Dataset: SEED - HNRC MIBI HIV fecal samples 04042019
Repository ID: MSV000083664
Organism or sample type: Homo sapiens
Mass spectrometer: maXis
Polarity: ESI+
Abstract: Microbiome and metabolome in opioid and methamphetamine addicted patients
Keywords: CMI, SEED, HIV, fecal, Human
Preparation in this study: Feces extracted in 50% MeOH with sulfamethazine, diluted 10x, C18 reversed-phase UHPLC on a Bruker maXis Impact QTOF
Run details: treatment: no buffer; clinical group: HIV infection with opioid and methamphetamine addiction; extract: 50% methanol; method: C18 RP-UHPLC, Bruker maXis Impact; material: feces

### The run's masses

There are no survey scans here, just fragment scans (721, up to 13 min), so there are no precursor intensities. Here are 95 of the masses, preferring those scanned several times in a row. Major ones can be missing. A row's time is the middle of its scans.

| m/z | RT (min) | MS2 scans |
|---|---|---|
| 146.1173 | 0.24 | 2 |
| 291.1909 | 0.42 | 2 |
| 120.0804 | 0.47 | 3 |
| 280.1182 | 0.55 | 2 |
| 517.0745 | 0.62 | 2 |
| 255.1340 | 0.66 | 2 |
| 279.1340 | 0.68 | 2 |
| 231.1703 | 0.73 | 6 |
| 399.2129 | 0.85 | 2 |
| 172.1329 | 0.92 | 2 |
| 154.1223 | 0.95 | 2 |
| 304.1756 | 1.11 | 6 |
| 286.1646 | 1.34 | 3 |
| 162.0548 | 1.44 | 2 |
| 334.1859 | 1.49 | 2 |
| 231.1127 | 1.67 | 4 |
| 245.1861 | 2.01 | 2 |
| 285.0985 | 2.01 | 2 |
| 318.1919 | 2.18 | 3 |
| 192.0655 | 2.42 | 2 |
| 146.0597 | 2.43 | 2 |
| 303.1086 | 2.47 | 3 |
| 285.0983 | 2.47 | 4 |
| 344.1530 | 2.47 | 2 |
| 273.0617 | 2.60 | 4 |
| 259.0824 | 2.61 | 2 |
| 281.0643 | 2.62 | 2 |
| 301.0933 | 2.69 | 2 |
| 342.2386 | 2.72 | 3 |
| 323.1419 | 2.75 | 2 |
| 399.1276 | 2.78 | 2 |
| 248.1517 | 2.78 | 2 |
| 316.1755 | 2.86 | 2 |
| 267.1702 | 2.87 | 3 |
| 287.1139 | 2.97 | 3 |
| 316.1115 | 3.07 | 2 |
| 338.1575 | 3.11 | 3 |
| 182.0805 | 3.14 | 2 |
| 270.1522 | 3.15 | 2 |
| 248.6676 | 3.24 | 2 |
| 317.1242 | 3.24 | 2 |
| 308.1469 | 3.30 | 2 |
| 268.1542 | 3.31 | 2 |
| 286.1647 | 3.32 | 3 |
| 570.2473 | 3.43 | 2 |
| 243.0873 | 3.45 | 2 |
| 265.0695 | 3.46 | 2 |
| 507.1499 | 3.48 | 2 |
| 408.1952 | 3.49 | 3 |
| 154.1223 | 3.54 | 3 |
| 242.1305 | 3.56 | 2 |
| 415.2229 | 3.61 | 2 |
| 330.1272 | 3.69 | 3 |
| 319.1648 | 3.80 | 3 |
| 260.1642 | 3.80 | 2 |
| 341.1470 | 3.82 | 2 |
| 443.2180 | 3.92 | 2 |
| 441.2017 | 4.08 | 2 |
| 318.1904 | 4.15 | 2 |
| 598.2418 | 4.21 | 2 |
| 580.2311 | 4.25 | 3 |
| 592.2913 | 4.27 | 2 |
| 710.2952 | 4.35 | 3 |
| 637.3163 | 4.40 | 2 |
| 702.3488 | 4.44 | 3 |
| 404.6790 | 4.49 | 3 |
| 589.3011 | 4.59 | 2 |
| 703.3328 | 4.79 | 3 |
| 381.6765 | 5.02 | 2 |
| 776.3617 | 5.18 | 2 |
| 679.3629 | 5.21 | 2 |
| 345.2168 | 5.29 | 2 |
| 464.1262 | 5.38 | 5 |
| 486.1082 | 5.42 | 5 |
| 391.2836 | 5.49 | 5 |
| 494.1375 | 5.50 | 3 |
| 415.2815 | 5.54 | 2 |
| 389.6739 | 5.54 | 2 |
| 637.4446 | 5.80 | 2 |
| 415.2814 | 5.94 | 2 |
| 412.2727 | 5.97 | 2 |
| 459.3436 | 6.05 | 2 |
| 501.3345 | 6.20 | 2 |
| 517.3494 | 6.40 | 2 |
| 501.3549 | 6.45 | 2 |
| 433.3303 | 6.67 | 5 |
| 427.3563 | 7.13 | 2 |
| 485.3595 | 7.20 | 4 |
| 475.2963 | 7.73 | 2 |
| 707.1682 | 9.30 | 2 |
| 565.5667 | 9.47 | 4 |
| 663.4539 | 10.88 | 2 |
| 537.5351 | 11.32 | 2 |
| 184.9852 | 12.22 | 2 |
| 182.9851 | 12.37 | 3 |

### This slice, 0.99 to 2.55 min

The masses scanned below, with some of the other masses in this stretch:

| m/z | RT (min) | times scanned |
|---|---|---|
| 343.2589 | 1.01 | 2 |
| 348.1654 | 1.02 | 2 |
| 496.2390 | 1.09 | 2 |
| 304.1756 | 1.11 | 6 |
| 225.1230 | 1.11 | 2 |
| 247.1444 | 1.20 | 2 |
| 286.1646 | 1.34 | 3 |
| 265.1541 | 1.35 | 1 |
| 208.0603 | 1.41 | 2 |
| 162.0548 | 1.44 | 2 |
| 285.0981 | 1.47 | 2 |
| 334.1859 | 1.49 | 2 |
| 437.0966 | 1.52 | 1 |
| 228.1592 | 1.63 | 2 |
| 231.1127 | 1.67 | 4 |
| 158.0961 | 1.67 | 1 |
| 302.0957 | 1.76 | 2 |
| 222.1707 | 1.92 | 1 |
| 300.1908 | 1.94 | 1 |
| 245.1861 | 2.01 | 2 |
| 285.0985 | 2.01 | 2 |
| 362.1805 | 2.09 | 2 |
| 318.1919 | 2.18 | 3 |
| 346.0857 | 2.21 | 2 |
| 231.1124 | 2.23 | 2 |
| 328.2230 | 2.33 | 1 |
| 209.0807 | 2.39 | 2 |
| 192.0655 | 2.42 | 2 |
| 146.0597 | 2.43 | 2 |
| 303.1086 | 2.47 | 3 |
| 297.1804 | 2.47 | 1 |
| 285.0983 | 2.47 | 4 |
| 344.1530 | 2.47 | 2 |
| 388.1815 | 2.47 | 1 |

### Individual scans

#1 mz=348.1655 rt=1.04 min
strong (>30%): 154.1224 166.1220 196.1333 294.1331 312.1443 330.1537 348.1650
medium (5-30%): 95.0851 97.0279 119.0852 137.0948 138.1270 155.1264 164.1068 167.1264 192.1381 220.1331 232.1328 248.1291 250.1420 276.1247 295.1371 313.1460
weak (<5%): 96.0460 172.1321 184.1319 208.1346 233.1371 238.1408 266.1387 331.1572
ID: Ion C15H26NO8+, likely [M+H]+ of C15H25NO8; structure open. Estimated probability 0.96.
Chance of each structure for C15H25NO8 [M+H]+: O=C(O)CC1(CNC(=O)C2OC(O)C(O)C(O)C2O)CCCCC1 (in silico) (14%) | O=C(O)CC1(CNC2OC(C(=O)O)C(O)C(O)C2O)CCCCC1 (in silico) (3%) | other (83%)
Peaks: 348.1650: precursor | 330.1537: C15H24NO7+ (H2O lost) | 312.1443: C15H22NO6+ (2 H2O lost) | 294.1331: C15H20NO5+ (3 H2O lost) | 266.1387: C14H20NO4+ | 250.1420: C14H20NO3+ | 232.1328: C14H18NO2+ | 220.1331: C13H18NO2+ | 196.1333: C11H18NO2+ | 192.1381: C12H18NO+ | 166.1220: C10H16NO+ | 164.1068: C10H14NO+ | 154.1224: C9H16NO+ | 138.1270: C9H16N+ | 137.0948: C9H13O+ | 119.0852: C9H11+ | 97.0279: C5H5O2+ | 95.0851: C7H11+

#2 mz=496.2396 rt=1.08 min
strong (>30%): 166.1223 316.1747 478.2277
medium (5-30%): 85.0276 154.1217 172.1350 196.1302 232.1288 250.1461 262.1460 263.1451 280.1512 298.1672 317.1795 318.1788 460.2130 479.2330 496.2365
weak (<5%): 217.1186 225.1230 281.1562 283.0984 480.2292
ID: Ion C21H38NO12+, likely [M+H]+ of C21H37NO12; structure open. Estimated probability 0.98.
Peaks: 496.2365: precursor | 478.2277: C21H36NO11+ (H2O lost) | 316.1747: C15H26NO6+ | 166.1223: C10H16NO+ | 154.1217: C9H16NO+ | 85.0276: C4H5O2+

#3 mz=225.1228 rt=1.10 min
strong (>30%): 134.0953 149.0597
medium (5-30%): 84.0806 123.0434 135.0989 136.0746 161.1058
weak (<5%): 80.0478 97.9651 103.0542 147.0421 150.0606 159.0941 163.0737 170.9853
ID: Best ion formula, uncertain: C11H17N2O3+. Estimated probability 0.63.
Peaks: 161.1058: C10H13N2+ (CH2O2 + H2O lost) | 149.0597: C9H9O2+ (C2H8N2O lost) | 136.0746: C8H10NO+ (C3H7NO2 lost) | 134.0953: C9H12N+ (C2H5NO3 lost) | 123.0434: C7H7O2+ | 84.0806: C5H10N+

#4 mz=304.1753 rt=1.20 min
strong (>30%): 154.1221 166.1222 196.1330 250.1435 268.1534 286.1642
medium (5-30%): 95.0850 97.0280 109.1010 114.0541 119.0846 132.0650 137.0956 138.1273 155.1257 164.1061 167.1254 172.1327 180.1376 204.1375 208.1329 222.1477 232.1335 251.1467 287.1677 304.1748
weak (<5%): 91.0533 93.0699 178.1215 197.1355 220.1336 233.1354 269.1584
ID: Ion C14H26NO6+, likely [M+H]+ of C14H25NO6; structure open. Estimated probability 0.98.
Chance of each structure for C14H25NO6 [M+H]+: O=C(O)CC1(CNCC2(O)OCC(O)C2O)CCCCC1 (in silico) (14%) | CC(C)CC1CC(=O)N(CC2(O)OCC(O)C(O)C2O)C1 (3%) | other (83%)
Peaks: 304.1748: precursor | 286.1642: C14H24NO5+ (H2O lost) | 268.1534: C14H22NO4+ (2 H2O lost) | 250.1435: C14H20NO3+ (3 H2O lost) | 232.1335: C14H18NO2+ | 222.1477: C13H20NO2+ | 208.1329: C12H18NO2+ | 204.1375: C13H18NO+ | 196.1330: C11H18NO2+ | 180.1376: C11H18NO+ | 172.1327: C9H18NO2+ | 166.1222: C10H16NO+ | 164.1061: C10H14NO+ | 154.1221: C9H16NO+ | 138.1273: C9H16N+ | 137.0956: C9H13O+ | 132.0650: C5H10NO3+ | 119.0846: C9H11+ | 114.0541: C5H8NO2+ | 109.1010: C8H13+ | 97.0280: C5H5O2+ | 95.0850: C7H11+ | 93.0699: C7H9+

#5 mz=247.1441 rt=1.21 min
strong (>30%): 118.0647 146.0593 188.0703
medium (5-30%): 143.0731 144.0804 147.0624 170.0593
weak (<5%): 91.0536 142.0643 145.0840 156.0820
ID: The ion is C14H19N2O2+. Estimated probability 1.00. Likely class: Carboxylic acids and derivatives.
Peaks: 188.0703: C11H10NO2+ (C3H9N lost) | 170.0593: C11H8NO+ | 146.0593: C9H8NO+ | 144.0804: C10H10N+ | 142.0643: C10H8N+ | 118.0647: C8H8N+

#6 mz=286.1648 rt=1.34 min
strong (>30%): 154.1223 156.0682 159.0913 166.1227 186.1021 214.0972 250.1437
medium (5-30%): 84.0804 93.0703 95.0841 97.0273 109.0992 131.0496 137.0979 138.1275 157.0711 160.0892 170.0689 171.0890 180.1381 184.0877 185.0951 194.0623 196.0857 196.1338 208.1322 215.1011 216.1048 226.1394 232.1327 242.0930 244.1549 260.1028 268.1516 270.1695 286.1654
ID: Ion C14H24NO5+, likely [M+H]+ of C14H23NO5; structure open. This scan alone may not settle the call. Estimated probability 0.86.
Peaks: 286.1654: precursor | 250.1437: C14H20NO3+ (2 H2O lost) | 232.1327: C14H18NO2+ (3 H2O lost) | 214.0972: C14H14O2+• | 208.1322: C12H18NO2+ (C2H6O3 lost) | 185.0951: C13H13O+ | 184.0877: C13H12O+• | 180.1381: C11H18NO+ | 166.1227: C10H16NO+ | 154.1223: C9H16NO+ | 138.1275: C9H16N+ | 97.0273: C5H5O2+ | 93.0703: C7H9+ | 84.0804: C5H10N+

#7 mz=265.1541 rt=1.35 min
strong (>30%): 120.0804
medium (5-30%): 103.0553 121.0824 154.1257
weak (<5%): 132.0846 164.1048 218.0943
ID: Ion C14H21N2O3+, likely [M+H]+ of C14H20N2O3; structure open. Estimated probability 0.84. Likely class: Carboxylic acids and derivatives. This scan alone may not settle the call.
Chance of each structure for C14H20N2O3 [M+H]+: Phenylalanylvaline, CC(C)C(NC(=O)C(N)Cc1ccccc1)C(=O)O (13%) | Valylphenylalanine, CC(C)C(N)C(=O)NC(Cc1ccccc1)C(=O)O (4%) | other (83%)
Peaks: 120.0804: C8H10N+

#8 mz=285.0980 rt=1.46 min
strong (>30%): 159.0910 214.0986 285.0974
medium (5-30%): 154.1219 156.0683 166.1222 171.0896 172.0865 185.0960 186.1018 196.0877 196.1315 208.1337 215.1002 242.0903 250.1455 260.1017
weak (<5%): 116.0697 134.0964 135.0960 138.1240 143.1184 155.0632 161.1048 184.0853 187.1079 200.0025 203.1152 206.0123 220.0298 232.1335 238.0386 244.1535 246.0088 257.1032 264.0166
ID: By mass alone: 166.1222 C10H16NO+, 159.0910 C10H11N2+. Commonly read as 159.0910 (tryptophan immonium), though other structures fit. No formula scored well. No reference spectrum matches.

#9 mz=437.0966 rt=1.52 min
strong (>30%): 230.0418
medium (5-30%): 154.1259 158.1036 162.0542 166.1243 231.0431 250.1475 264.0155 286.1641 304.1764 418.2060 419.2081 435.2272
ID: Best ion formula, uncertain: C20H18N2NaO8+. This ion alone may not settle the call. Estimated probability 0.52.
Peaks: 230.0418: C10H9NNaO4+ | 162.0542: C9H8NO2+

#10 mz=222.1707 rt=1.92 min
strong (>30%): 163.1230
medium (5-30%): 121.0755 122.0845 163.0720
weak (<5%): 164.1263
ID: Ion C11H20N5+, likely [M+H]+ of C11H19N5; structure open. Estimated probability 0.99. Likely class: Diazines.
Peaks: 163.1230: C10H15N2+ (CH5N3 lost) | 121.0755: C7H9N2+

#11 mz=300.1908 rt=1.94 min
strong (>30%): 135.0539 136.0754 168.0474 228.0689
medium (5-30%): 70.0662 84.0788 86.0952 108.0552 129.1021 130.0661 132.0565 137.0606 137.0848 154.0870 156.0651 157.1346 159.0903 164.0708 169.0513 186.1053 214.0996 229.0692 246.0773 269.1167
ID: By mass alone: 156.0651 C7H10NO3+, 136.0754 C8H10NO+, 129.1021 C6H13N2O+, 108.0552 C5H6N3+. Commonly read as 136.0754 (tyrosine immonium), though other structures fit. No formula scored well. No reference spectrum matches.

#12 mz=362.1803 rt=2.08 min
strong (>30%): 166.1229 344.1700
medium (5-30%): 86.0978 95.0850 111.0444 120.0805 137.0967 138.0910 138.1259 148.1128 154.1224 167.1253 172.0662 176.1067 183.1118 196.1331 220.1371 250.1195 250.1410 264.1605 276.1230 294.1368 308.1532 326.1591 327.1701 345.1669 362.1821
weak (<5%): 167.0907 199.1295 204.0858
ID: Ion C16H28NO8+, likely [M+H]+ of C16H27NO8; structure open. Estimated probability 0.72.
Peaks: 362.1821: precursor | 344.1700: C16H26NO7+ (H2O lost) | 326.1591: C16H24NO6+ (2 H2O lost) | 276.1230: C15H18NO4+ | 204.0858: C8H14NO5+ | 196.1331: C11H18NO2+ | 176.1067: C11H14NO+ | 167.0907: C6H15O5+ | 166.1229: C10H16NO+ | 154.1224: C9H16NO+ | 138.0910: C8H12NO+ | 120.0805: C8H10N+ | 111.0444: C6H7O2+ | 95.0850: C7H11+

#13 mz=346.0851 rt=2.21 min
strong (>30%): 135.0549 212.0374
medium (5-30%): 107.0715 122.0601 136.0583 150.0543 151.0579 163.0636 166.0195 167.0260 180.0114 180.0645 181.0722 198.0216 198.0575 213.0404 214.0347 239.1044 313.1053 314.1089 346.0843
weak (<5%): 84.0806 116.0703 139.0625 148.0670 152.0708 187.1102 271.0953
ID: Ion C16H16N3O4S+, likely [M+H]+ of C16H15N3O4S; structure open. Estimated probability 0.97. Likely class: Benzimidazoles.
Chance of each structure for C16H15N3O4S [M+H]+: COc1c(C(=O)O)cnc(CSc2nc3ccc(O)cc3[nH]2)c1C (in silico) (19%) | other (81%)
Peaks: 346.0843: precursor | 313.1053: C16H15N3O4+• | 212.0374: C9H10NO3S+ | 198.0575: C9H12NO2S+ | 198.0216: C8H8NO3S+ | 181.0722: C9H11NO3+• | 180.0645: C9H10NO3+ | 180.0114: C8H6NO2S+ | 167.0260: C7H7N2OS+ | 166.0195: C7H6N2OS+• | 152.0708: C8H10NO2+ | 150.0543: C8H8NO2+ | 135.0549: C7H7N2O+ | 122.0601: C7H8NO+ | 84.0806: C5H10N+

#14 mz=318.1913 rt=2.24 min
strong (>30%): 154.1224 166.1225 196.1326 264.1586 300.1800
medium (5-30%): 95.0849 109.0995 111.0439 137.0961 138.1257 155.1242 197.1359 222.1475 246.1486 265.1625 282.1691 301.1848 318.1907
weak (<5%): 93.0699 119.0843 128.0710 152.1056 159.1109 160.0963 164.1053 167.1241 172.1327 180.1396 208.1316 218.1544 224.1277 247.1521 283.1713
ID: Ion C15H28NO6+, likely [M+H]+ of C15H27NO6; structure open. Estimated probability 0.96.
Peaks: 318.1907: precursor | 300.1800: C15H26NO5+ (H2O lost) | 282.1691: C15H24NO4+ (2 H2O lost) | 264.1586: C15H22NO3+ (3 H2O lost) | 246.1486: C15H20NO2+ | 224.1277: C12H18NO3+ | 222.1475: C13H20NO2+ | 208.1316: C12H18NO2+ | 196.1326: C11H18NO2+ | 172.1327: C9H18NO2+ | 166.1225: C10H16NO+ | 154.1224: C9H16NO+ | 137.0961: C9H13O+ | 119.0843: C9H11+ | 111.0439: C6H7O2+ | 95.0849: C7H11+

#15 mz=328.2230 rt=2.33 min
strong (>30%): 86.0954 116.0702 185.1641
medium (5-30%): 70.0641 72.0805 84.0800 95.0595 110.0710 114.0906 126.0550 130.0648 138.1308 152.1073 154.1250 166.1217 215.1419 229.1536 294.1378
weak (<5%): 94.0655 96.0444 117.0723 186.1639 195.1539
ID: Ion C16H30N3O4+, likely [M+H]+ of C16H29N3O4; structure open. Estimated probability 0.95. Likely class: Carboxylic acids and derivatives.
Chance of each structure for C16H29N3O4 [M+H]+: Ile-Val-Pro, CCC(C)C(N)C(=O)NC(C(=O)N1CCCC1C(=O)O)C(C)C (10%) | Val-Ile-Pro, CCC(C)C(NC(=O)C(N)C(C)C)C(=O)N1CCCC1C(=O)O (8%) | Leu-Val-Pro, CC(C)CC(N)C(=O)NC(C(=O)N1CCCC1C(=O)O)C(C)C (6%) | Val-Leu-Pro, CC(C)CC(NC(=O)C(N)C(C)C)C(=O)N1CCCC1C(=O)O (4%) | other (72%)
Peaks: 229.1536: C11H21N2O3+ (C5H9NO lost) | 215.1419: C15H19O+ | 185.1641: C10H21N2O+ | 166.1217: C10H16NO+ | 152.1073: C9H14NO+ | 130.0648: C9H8N+ | 126.0550: C6H8NO2+ | 116.0702: C5H10NO2+ | 114.0906: C6H12NO+ | 110.0710: C5H8N3+ | 96.0444: C5H6NO+ | 95.0595: C5H7N2+ | 94.0655: C6H8N+ | 86.0954: C5H12N+ | 84.0800: C5H10N+ | 72.0805: C4H10N+ | 70.0641: C4H8N+

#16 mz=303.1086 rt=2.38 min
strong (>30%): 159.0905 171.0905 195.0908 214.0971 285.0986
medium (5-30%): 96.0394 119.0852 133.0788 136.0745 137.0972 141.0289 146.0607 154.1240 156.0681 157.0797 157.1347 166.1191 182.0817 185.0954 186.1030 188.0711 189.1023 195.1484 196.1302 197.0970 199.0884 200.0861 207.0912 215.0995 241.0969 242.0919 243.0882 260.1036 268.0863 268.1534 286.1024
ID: Ion C14H15N4O4+, likely [M+H]+ of C14H14N4O4; structure open. Estimated probability 0.74.
Chance of each structure: Cc1cc2nc3c(=O)[nH]c(=O)nc-3n(CC(O)O)c2cc1C as [M+H]+ (8%) | CC1=C(N)C(=O)c2c(COC(N)=O)c3n(c2C1=O)CC(N)C3O as [M+H-H2O]+ (6%) | CC1=CC2=Nc3c([nH]c(=O)[nH]c3=O)N(CC(=O)O)C2C=C1C as [M+H]+ (6%) | CC1=C(N)C(=O)c2c(COC(N)=O)c3n(c2C1=O)CC1NC31 as [M+H]+ (5%) | other (75%)
Peaks: 285.0986: C14H13N4O3+ (H2O lost) | 242.0919: C13H12N3O2+ (CH3NO2 lost) | 214.0971: C12H12N3O+ (C2H3NO3 lost) | 195.0908: C13H11N2+ | 189.1023: C11H13N2O+ | 171.0905: C11H11N2+ | 159.0905: C10H11N2+ | 156.0681: C10H8N2+• | 141.0289: C5H5N2O3+ | 136.0745: C8H10NO+ | 119.0852: C9H11+

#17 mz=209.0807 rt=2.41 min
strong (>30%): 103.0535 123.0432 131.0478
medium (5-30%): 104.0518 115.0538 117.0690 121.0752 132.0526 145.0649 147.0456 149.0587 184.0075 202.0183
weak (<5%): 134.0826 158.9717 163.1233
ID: The ion is C11H13O4+. Estimated probability 1.00.
Peaks: 149.0587: C9H9O2+ (C2H4O2 lost) | 145.0649: C10H9O+ (CH2O2 + H2O lost) | 131.0478: C9H7O+ (C2H6O3 lost) | 123.0432: C7H7O2+ (C4H6O2 lost) | 117.0690: C9H9+ (C2H4O4 lost) | 115.0538: C9H7+ (C2H6O4 lost) | 103.0535: C8H7+

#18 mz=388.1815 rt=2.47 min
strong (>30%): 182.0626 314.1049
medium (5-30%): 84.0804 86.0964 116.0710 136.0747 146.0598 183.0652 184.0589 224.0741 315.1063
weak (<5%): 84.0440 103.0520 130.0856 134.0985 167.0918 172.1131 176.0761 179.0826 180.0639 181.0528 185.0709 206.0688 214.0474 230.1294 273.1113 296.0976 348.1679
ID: By mass alone: 116.0710 C5H10NO2+, 86.0964 C5H12N+, 84.0804 C5H10N+. No formula scored well. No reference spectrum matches.

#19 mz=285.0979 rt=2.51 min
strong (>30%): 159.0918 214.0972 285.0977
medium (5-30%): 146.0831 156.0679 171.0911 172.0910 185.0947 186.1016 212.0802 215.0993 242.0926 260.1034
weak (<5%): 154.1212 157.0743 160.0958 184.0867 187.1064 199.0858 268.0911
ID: Appears at about the same time as scan 16, and together they fit one molecule, C14H14N4O4, as [M+H]+ there and [M+H-H2O]+ here. So this ion is probably C14H13N4O3+.
Peaks: 285.0977: precursor | 242.0926: C13H12N3O2+ (HNCO lost) | 214.0972: C12H12N3O+ (C2HNO2 lost) | 212.0802: C12H10N3O+ (C2H3NO2 lost) | 186.1016: C11H12N3+ (C3HNO3 lost) | 184.0867: C11H10N3+ | 171.0911: C11H11N2+ | 159.0918: C10H11N2+ | 156.0679: C10H8N2+•

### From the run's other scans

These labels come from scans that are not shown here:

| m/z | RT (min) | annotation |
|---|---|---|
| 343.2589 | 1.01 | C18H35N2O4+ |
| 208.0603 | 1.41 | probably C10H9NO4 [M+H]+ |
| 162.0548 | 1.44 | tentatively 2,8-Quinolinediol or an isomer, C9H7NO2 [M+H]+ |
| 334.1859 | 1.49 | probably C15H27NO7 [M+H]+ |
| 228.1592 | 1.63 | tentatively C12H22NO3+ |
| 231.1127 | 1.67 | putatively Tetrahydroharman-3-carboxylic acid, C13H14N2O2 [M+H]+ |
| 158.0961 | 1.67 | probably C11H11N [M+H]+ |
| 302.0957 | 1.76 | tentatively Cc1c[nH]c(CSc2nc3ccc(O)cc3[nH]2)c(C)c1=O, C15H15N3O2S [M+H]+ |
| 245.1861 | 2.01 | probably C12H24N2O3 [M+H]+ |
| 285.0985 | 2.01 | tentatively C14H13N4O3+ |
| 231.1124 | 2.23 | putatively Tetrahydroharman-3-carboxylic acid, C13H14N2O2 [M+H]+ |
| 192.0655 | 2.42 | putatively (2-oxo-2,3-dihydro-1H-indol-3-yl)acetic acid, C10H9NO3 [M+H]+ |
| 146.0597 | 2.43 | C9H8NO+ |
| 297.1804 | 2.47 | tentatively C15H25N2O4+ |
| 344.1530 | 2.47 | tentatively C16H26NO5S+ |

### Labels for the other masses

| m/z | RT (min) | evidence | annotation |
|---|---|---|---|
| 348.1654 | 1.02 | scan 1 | probably C15H25NO8 [M+H]+ |
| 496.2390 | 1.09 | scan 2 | probably C21H37NO12 [M+H]+ |
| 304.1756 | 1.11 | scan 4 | probably C14H25NO6 [M+H]+ |
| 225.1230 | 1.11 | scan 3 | tentatively C11H17N2O3+ |
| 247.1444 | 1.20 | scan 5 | C14H19N2O2+ |
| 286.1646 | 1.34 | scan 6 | probably C14H23NO5 [M+H]+ |
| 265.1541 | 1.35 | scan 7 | probably C14H20N2O3 [M+H]+ |
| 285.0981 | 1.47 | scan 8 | unknown |
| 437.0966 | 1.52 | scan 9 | tentatively C20H18N2NaO8+ |
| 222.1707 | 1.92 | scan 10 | probably C11H19N5 [M+H]+ |
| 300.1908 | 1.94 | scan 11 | unknown |
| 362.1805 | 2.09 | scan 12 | probably C16H27NO8 [M+H]+ |
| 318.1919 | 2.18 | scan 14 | probably C15H27NO6 [M+H]+ |
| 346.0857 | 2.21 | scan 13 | probably C16H15N3O4S [M+H]+ |
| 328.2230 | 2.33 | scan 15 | probably C16H29N3O4 [M+H]+ |
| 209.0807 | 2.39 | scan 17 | C11H13O4+ |
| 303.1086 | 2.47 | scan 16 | probably C14H14N4O4 [M+H]+ |
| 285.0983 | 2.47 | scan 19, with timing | probably [M+H-H2O]+ of the molecule that gives 303.1086 (C14H14N4O4) |
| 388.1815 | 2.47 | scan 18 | unknown |

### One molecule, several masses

- At 2.47 min, 2 masses probably come from one molecule, C14H14N4O4: 303.1086 [M+H]+ and 285.0983 [M+H-H2O]+.